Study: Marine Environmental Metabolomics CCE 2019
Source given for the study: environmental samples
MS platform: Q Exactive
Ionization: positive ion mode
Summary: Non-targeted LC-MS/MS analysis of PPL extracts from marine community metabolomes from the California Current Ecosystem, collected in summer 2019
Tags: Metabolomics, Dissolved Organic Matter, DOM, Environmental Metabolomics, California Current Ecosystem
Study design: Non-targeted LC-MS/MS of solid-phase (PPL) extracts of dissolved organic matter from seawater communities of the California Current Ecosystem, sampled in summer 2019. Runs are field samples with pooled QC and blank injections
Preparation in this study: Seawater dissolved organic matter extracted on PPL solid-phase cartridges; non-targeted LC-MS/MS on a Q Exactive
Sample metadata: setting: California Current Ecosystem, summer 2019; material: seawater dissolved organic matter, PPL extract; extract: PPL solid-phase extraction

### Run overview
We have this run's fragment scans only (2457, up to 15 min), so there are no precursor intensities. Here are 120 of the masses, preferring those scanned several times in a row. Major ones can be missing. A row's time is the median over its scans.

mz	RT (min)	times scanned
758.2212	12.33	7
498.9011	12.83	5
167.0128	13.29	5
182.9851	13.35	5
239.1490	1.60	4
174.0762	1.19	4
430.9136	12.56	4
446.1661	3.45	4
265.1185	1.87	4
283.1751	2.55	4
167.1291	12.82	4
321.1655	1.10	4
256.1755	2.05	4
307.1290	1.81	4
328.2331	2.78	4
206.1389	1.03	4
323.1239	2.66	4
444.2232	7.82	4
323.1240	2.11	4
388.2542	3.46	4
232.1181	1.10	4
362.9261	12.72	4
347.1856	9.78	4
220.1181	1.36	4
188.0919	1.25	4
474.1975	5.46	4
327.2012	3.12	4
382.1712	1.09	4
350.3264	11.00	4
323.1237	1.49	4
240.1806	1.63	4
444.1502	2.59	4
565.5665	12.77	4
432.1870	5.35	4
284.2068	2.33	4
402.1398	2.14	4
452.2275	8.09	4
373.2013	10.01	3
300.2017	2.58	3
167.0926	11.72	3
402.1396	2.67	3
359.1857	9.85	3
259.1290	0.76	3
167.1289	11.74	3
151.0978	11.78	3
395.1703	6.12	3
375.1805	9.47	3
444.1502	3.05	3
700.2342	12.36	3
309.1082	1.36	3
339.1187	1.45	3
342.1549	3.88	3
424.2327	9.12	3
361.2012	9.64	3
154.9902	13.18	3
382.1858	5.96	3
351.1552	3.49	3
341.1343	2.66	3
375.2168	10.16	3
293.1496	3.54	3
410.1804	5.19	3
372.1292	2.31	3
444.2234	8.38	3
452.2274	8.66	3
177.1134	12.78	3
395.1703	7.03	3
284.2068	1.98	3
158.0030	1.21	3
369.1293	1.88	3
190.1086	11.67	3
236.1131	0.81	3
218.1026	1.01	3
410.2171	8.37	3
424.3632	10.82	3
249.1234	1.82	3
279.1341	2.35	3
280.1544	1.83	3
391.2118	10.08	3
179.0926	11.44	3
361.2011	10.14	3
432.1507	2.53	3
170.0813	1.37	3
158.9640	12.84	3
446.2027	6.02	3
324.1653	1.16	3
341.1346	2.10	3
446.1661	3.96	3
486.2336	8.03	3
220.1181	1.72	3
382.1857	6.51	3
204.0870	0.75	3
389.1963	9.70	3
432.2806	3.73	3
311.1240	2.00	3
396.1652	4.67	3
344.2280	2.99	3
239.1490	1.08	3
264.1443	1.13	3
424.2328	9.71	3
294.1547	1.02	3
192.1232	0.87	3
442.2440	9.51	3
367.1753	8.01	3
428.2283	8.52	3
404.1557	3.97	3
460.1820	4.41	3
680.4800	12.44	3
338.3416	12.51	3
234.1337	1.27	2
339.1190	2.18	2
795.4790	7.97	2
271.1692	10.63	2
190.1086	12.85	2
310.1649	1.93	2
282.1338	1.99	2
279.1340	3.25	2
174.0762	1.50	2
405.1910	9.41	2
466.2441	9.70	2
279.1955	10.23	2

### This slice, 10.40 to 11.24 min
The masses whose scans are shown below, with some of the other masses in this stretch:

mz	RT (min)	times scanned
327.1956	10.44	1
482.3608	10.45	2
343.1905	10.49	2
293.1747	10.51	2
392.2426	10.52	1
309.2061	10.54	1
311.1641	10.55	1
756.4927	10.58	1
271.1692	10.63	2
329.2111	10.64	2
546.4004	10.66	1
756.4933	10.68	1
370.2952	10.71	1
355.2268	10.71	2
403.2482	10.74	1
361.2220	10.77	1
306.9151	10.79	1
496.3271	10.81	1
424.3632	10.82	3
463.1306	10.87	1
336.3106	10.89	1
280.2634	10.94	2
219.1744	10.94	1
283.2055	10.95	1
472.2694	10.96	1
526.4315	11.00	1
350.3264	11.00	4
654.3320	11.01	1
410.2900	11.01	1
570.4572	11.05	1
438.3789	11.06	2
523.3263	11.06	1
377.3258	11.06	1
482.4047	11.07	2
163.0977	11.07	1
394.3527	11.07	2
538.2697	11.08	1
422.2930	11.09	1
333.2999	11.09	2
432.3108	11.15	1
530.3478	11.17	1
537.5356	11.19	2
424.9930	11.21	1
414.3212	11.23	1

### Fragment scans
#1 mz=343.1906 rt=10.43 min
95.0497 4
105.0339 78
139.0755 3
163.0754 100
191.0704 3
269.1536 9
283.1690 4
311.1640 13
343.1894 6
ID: The ion is C21H27O4+.
Annotated peaks:
  105.0339 = C7H5O+
  163.0754 = C10H11O2+ loss of C11H16O2
  269.1536 = C18H21O2+ loss of C3H6O2
  343.1894 = C21H27O4+ precursor

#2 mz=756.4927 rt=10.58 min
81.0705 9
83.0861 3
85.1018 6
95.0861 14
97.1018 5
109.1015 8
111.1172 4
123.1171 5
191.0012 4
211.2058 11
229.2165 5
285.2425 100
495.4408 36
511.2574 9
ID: SQDG 14:0_14:0, C37H70O12S, [M+NH4]+; sulfoquinovosyldiacylglycerol by its class-specific fragments.
Annotated peaks:
  81.0705 = C6H9+
  85.1018 = C6H13+
  95.0861 = C7H11+
  97.1018 = C7H13+
  109.1015 = C8H13+
  111.1172 = C8H15+
  123.1171 = C9H15+
  211.2058 = C14H27O+
  229.2165 = C14H29O2+
  285.2425 = C17H33O3+
  495.4408 = C31H59O4+
  511.2574 = C23H43O10S+

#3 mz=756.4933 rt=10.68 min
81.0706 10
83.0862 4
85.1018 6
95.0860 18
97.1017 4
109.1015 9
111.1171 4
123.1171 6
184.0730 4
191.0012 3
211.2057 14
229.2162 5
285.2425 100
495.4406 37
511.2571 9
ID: SQDG 14:0_14:0, C37H70O12S, [M+NH4]+; sulfoquinovosyldiacylglycerol by its class-specific fragments.
Annotated peaks:
  81.0706 = C6H9+
  85.1018 = C6H13+
  95.0860 = C7H11+
  97.1017 = C7H13+
  109.1015 = C8H13+
  111.1171 = C8H15+
  123.1171 = C9H15+
  211.2057 = C14H27O+
  229.2162 = C14H29O2+
  285.2425 = C17H33O3+
  495.4406 = C31H59O4+
  511.2571 = C23H43O10S+

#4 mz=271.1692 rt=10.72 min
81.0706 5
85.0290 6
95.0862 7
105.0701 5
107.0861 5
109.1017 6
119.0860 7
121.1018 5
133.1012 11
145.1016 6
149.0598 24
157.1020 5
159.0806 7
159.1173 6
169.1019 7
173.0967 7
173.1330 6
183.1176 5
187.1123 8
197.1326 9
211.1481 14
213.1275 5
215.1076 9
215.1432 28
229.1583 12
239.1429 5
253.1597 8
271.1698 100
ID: The ion is C18H23O2+.
Annotated peaks:
  81.0706 = C6H9+ loss of C12H14O2
  85.0290 = C4H5O2+ loss of C14H18
  95.0862 = C7H11+ loss of C11H12O2
  105.0701 = C8H9+ loss of C10H14O2
  107.0861 = C8H11+ loss of C10H12O2
  109.1017 = C8H13+ loss of C10H10O2
  119.0860 = C9H11+ loss of C9H12O2
  121.1018 = C9H13+ loss of C9H10O2
  133.1012 = C10H13+ loss of C8H10O2
  145.1016 = C11H13+ loss of C7H10O2
  149.0598 = C9H9O2+ loss of C9H14
  157.1020 = C12H13+ loss of C6H10O2
  159.0806 = C11H11O+ loss of C7H12O
  159.1173 = C12H15+ loss of C6H8O2
  169.1019 = C13H13+ loss of C5H10O2
  173.0967 = C12H13O+ loss of C6H10O
  173.1330 = C13H17+ loss of C5H6O2
  183.1176 = C14H15+ loss of C4H8O2
  187.1123 = C13H15O+ loss of C5H8O
  197.1326 = C15H17+ loss of C3H6O2
  211.1481 = C16H19+ loss of C2H4O2
  213.1275 = C15H17O+ loss of C3H6O
  215.1076 = C14H15O2+ loss of C4H8
  215.1432 = C15H19O+ loss of C3H4O
  253.1597 = C18H21O+ loss of H2O
  271.1698 = C18H23O2+ precursor

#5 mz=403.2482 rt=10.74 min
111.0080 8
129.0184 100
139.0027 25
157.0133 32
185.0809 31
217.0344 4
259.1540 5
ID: The ion is C24H35O5+. This ion alone may not settle the call.
Annotated peaks:
  111.0080 = C5H3O3+
  129.0184 = C5H5O4+
  157.0133 = C6H5O5+
  185.0809 = C9H13O4+
  259.1540 = C13H23O5+ loss of C11H12

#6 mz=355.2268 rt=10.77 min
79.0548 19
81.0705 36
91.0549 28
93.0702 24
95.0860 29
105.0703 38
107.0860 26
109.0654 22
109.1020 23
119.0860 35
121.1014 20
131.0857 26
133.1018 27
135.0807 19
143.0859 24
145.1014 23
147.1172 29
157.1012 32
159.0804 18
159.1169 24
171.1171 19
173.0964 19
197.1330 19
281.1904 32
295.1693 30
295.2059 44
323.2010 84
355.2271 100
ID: The ion is C23H31O3+.
Annotated peaks:
  79.0548 = C6H7+
  81.0705 = C6H9+
  91.0549 = C7H7+
  93.0702 = C7H9+
  95.0860 = C7H11+
  105.0703 = C8H9+
  107.0860 = C8H11+
  109.0654 = C7H9O+
  109.1020 = C8H13+
  119.0860 = C9H11+
  121.1014 = C9H13+
  131.0857 = C10H11+
  133.1018 = C10H13+
  135.0807 = C9H11O+
  143.0859 = C11H11+
  145.1014 = C11H13+
  147.1172 = C11H15+
  157.1012 = C12H13+ loss of C11H18O3
  159.0804 = C11H11O+ loss of C12H20O2
  159.1169 = C12H15+ loss of C11H16O3
  171.1171 = C13H15+ loss of C10H16O3
  173.0964 = C12H13O+ loss of C11H18O2
  197.1330 = C15H17+ loss of C8H14O3
  281.1904 = C20H25O+ loss of C3H6O2
  295.1693 = C20H23O2+ loss of C3H8O
  295.2059 = C21H27O+ loss of C2H4O2
  323.2010 = C22H27O2+ loss of CH4O
  355.2271 = C23H31O3+ precursor

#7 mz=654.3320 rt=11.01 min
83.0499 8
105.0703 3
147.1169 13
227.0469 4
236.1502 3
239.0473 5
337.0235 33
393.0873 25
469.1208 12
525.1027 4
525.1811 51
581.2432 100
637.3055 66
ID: [M+NH4]+ of C33H50O8P2; best candidate, uncertain: CC(C)(C)c1ccc(OP2(=O)OCC3(CO2)COP(=O)(Oc2ccc(C(C)(C)C)cc2C(C)(C)C)OC3)c(C(C)(C)C)c1. Likely class: Organic phosphoric acids and derivatives.
Chance of each structure for C33H50O8P2 [M+NH4]+:
  CC(C)(C)c1ccc(OP2(=O)OCC3(CO2)COP(=O)(Oc2ccc(C(C)(C)C)cc2C(C)(C)C)OC3)c(C(C)(C)C)c1 (0.66)
  none of these (0.34)
Annotated peaks:
  83.0499 = C5H7O+
  147.1169 = C11H15+
  239.0473 = C11H12O4P+
  393.0873 = C15H23O8P2+
  469.1208 = C21H27O8P2+ loss of C12H27N
  525.1811 = C25H35O8P2+ loss of C8H19N
  581.2432 = C29H43O8P2+ loss of C4H11N
  637.3055 = C33H51O8P2+ loss of NH3

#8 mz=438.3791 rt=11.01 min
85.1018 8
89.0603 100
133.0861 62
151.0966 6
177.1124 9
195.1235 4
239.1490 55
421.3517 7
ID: Likely formula C23H48O6 ([M+NH4]+, ion C23H52NO6+). Likely class: Organooxygen compounds.
Chance of each structure for C23H48O6 [M+NH4]+:
  2-[2-[2-[2-(2-tridecoxyethoxy)ethoxy]ethoxy]ethoxy]ethanol, CCCCCCCCCCCCCOCCOCCOCCOCCOCCO (0.22)
  CCCCCCCCCCCC(C)OCCOCCOCCOCCOCCO (in silico) (0.05)
  none of these (0.73)
Annotated peaks:
  85.1018 = C6H13+
  151.0966 = C6H15O4+
  195.1235 = C8H19O5+
  239.1490 = C10H23O6+ loss of C13H29N

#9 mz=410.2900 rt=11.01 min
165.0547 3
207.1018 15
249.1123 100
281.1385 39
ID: Ranked ion formulas (unconfirmed): C23H40NO5+, score 0.31. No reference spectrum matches.

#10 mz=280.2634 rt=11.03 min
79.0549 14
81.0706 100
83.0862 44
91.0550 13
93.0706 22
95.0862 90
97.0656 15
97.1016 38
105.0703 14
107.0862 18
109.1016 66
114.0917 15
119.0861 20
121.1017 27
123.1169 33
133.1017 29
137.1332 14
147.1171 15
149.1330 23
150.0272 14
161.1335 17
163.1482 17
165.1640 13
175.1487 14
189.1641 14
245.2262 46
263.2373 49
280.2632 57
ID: The ion is C18H34NO+.
Annotated peaks:
  79.0549 = C6H7+
  81.0706 = C6H9+ loss of C12H25NO
  83.0862 = C6H11+ loss of C12H23NO
  91.0550 = C7H7+
  93.0706 = C7H9+ loss of C11H25NO
  95.0862 = C7H11+ loss of C11H23NO
  97.0656 = C6H9O+ loss of C12H25N
  97.1016 = C7H13+ loss of C11H21NO
  105.0703 = C8H9+
  107.0862 = C8H11+ loss of C10H23NO
  109.1016 = C8H13+ loss of C10H21NO
  114.0917 = C6H12NO+ loss of C12H22
  119.0861 = C9H11+
  121.1017 = C9H13+ loss of C9H21NO
  123.1169 = C9H15+ loss of C9H19NO
  133.1017 = C10H13+
  137.1332 = C10H17+ loss of C8H17NO
  147.1171 = C11H15+
  149.1330 = C11H17+ loss of C7H17NO
  163.1482 = C12H19+ loss of C6H15NO
  165.1640 = C12H21+ loss of C6H13NO
  263.2373 = C18H31O+ loss of NH3
  280.2632 = C18H34NO+ precursor

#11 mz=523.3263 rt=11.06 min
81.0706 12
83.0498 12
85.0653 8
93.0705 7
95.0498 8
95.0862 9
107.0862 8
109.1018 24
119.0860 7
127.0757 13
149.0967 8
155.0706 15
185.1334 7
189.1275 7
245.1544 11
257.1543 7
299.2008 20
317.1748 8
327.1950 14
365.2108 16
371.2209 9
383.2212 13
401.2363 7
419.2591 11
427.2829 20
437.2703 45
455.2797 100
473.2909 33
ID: Likely formula C29H46O8 ([M+H]+, ion C29H47O8+).
Annotated peaks:
  81.0706 = C6H9+
  83.0498 = C5H7O+
  85.0653 = C5H9O+
  93.0705 = C7H9+
  95.0498 = C6H7O+
  95.0862 = C7H11+
  107.0862 = C8H11+
  109.1018 = C8H13+
  119.0860 = C9H11+
  127.0757 = C7H11O2+
  149.0967 = C10H13O+
  155.0706 = C8H11O3+
  185.1334 = C14H17+
  189.1275 = C13H17O+
  245.1544 = C16H21O2+
  257.1543 = C17H21O2+
  299.2008 = C20H27O2+
  317.1748 = C19H25O4+
  419.2591 = C28H35O3+
  437.2703 = C28H37O4+
  455.2797 = C28H39O5+
  473.2909 = C28H41O6+

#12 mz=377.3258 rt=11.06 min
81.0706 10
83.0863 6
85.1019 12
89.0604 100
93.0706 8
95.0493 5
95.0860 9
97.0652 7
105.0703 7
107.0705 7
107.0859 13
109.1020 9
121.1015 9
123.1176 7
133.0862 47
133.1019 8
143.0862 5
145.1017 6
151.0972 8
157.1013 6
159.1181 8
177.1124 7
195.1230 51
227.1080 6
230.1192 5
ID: Tentatively 2-[2-[2-(2-tridecoxyethoxy)ethoxy]ethoxy]ethanol, CCCCCCCCCCCCCOCCOCCOCCOCCO or a related isomer (C21H44O5, [M+H]+). Likely class: Organooxygen compounds.
Annotated peaks:
  81.0706 = C6H9+
  83.0863 = C6H11+
  85.1019 = C6H13+
  93.0706 = C7H9+
  95.0493 = C6H7O+
  95.0860 = C7H11+
  97.0652 = C6H9O+
  105.0703 = C8H9+
  107.0705 = C4H11O3+
  107.0859 = C8H11+
  109.1020 = C8H13+
  121.1015 = C9H13+
  123.1176 = C9H15+
  133.1019 = C10H13+
  145.1017 = C11H13+
  151.0972 = C6H15O4+
  159.1181 = C12H15+
  195.1230 = C8H19O5+ loss of C13H26

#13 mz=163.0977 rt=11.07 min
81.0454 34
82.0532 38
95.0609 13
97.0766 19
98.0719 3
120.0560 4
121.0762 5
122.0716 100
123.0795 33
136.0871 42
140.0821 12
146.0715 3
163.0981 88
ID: The ion is C8H11N4+.
Annotated peaks:
  81.0454 = C4H5N2+ loss of C4H6N2
  95.0609 = C5H7N2+ loss of C3H4N2
  97.0766 = C5H9N2+ loss of C3H2N2
  121.0762 = C7H9N2+ loss of CH2N2
  122.0716 = C6H8N3+ loss of C2H3N
  123.0795 = C6H9N3+•
  136.0871 = C7H10N3+ loss of HCN
  163.0981 = C8H11N4+ precursor

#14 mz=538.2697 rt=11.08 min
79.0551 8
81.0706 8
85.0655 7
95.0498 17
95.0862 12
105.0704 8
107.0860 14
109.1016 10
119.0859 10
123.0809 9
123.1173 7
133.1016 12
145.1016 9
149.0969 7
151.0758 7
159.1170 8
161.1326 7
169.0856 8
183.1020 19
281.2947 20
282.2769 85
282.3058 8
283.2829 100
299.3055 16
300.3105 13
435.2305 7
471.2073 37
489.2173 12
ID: Small ions: 161.1326 C12H17+, 159.1170 C12H15+, 149.0969 C10H13O+, 145.1016 C11H13+, 133.1016 C10H13+, 123.1173 C9H15+, 123.0809 C8H11O+, 119.0859 C9H11+, 109.1016 C8H13+, 107.0860 C8H11+, 105.0704 C8H9+, 95.0862 C7H11+, 95.0498 C6H7O+, 85.0655 C5H9O+, 81.0706 C6H9+, 79.0551 C6H7+. Formula: undetermined. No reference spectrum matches.

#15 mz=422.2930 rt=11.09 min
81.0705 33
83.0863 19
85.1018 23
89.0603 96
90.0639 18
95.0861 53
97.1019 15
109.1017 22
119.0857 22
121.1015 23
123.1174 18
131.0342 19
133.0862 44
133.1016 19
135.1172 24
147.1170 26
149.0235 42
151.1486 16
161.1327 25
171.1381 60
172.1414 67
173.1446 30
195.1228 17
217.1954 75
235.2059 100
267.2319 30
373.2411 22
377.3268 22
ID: Likely formula C21H40O5S ([M+NH4]+, ion C21H44NO5S+).
Annotated peaks:
  81.0705 = C6H9+
  83.0863 = C6H11+
  85.1018 = C6H13+
  95.0861 = C7H11+
  97.1019 = C7H13+
  109.1017 = C8H13+
  119.0857 = C9H11+
  121.1015 = C9H13+
  123.1174 = C9H15+
  131.0342 = C5H7O4+
  133.1016 = C10H13+
  135.1172 = C10H15+
  147.1170 = C11H15+
  151.1486 = C11H19+
  161.1327 = C12H17+
  171.1381 = C10H19O2+
  195.1228 = C8H19O5+
  217.1954 = C16H25+
  267.2319 = C17H31O2+
  373.2411 = C20H37O4S+

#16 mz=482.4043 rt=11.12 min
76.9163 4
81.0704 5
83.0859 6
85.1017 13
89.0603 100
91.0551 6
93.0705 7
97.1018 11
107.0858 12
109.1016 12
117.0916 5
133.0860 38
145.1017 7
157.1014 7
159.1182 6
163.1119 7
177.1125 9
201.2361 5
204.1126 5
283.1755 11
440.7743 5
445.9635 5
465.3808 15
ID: Likely formula C25H52O7 ([M+NH4]+, ion C25H56NO7+). Likely class: Organooxygen compounds.
Annotated peaks:
  81.0704 = C6H9+
  83.0859 = C6H11+
  85.1017 = C6H13+
  91.0551 = C7H7+
  93.0705 = C7H9+
  97.1018 = C7H13+
  107.0858 = C8H11+
  109.1016 = C8H13+
  117.0916 = C6H13O2+
  145.1017 = C11H13+
  157.1014 = C12H13+
  159.1182 = C12H15+
  163.1119 = C11H15O+
  283.1755 = C12H27O7+ loss of C13H29N
  465.3808 = C25H53O7+ loss of NH3

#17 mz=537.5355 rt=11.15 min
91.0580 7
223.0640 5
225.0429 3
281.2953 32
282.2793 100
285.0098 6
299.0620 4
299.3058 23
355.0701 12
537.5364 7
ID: Tentatively N-[2-(hexadecanoylamino)ethyl]hexadecanamide, CCCCCCCCCCCCCCCC(=O)NCCNC(=O)CCCCCCCCCCCCCCC or a related isomer (C34H68N2O2, [M+H]+). Likely class: Fatty Acyls.
Annotated peaks:
  281.2953 = C18H37N2+
  282.2793 = C18H36NO+
  299.3058 = C18H39N2O+
  537.5364 = C34H69N2O2+ precursor

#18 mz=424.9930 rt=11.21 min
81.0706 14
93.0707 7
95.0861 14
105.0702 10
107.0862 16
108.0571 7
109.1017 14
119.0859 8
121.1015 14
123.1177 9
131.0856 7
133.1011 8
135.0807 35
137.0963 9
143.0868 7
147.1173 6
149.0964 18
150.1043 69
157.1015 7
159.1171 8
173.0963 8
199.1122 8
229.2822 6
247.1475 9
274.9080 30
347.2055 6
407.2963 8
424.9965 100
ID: Small ions: 159.1171 C12H15+, 157.1015 C12H13+, 149.0964 C10H13O+, 147.1173 C11H15+, 137.0963 C9H13O+, 135.0807 C9H11O+, 133.1011 C10H13+, 131.0856 C10H11+, 123.1177 C9H15+, 121.1015 C9H13+, 119.0859 C9H11+, 109.1017 C8H13+, 107.0862 C8H11+, 105.0702 C8H9+, 95.0861 C7H11+, 93.0707 C7H9+, 81.0706 C6H9+. Formula: undetermined. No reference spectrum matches.

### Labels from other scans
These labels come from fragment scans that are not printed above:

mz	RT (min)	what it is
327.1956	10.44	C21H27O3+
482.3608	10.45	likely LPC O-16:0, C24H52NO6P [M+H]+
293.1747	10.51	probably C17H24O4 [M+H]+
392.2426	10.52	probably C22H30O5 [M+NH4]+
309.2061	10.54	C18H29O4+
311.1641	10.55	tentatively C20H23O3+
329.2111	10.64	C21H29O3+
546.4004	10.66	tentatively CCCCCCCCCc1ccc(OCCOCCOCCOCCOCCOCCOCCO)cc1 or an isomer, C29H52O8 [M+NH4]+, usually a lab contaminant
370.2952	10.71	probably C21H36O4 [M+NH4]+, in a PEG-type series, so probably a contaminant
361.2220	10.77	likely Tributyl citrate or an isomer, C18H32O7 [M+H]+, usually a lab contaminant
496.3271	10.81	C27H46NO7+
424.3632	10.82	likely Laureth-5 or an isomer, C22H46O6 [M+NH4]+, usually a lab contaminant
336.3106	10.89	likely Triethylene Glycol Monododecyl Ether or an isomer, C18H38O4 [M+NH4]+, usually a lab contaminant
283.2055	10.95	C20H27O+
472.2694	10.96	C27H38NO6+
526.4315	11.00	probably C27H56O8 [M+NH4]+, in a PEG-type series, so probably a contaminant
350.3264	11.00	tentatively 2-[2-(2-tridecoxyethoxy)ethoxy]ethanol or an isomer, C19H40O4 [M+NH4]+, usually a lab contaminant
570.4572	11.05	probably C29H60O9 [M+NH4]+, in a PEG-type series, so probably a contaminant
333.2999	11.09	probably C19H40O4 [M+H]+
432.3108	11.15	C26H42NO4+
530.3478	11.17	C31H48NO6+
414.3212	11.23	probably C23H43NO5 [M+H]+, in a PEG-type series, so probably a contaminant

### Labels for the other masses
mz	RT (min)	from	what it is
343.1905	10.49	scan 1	C21H27O4+
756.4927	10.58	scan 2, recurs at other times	SQDG 14:0_14:0, C37H70O12S [M+NH4]+ (perhaps background, or a peak's tail)
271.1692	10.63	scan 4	C18H23O2+
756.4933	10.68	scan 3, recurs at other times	SQDG 14:0_14:0, C37H70O12S [M+NH4]+ (perhaps background, or a peak's tail)
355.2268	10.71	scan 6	C23H31O3+
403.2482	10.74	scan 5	probably C24H35O5+
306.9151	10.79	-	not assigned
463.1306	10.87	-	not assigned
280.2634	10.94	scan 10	C18H34NO+
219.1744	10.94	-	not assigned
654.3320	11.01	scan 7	tentatively CC(C)(C)c1ccc(OP2(=O)OCC3(CO2)COP(=O)(Oc2ccc(C(C)(C)C)cc2C(C)(C)C)OC3)c(C(C)(C)C)c1, C33H50O8P2 [M+NH4]+, usually a lab contaminant
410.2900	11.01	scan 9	not assigned
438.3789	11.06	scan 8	probably C23H48O6 [M+NH4]+, in a PEG-type series, so probably a contaminant
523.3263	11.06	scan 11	probably C29H46O8 [M+H]+
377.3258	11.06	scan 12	tentatively 2-[2-[2-(2-tridecoxyethoxy)ethoxy]ethoxy]ethanol or an isomer, C21H44O5 [M+H]+, usually a lab contaminant
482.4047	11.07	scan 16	probably C25H52O7 [M+NH4]+, in a PEG-type series, so probably a contaminant
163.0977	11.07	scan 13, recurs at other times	C8H11N4+ (perhaps background, or a peak's tail)
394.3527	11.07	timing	probably [M+NH4]+ of the molecule that gives 377.3258 (C21H44O5), usually a lab contaminant
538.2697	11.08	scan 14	not assigned
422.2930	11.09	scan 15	probably C21H40O5S [M+NH4]+
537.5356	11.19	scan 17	tentatively N-[2-(hexadecanoylamino)ethyl]hexadecanamide or an isomer, C34H68N2O2 [M+H]+, usually a lab contaminant
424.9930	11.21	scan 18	not assigned

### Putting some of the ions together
- At 11.06 min, 2 masses probably come from one molecule, tentatively 2-[2-[2-(2-tridecoxyethoxy)ethoxy]ethoxy]ethanol or an isomer (C21H44O5), usually a lab contaminant: 377.3258 [M+H]+ and 394.3527 [M+NH4]+.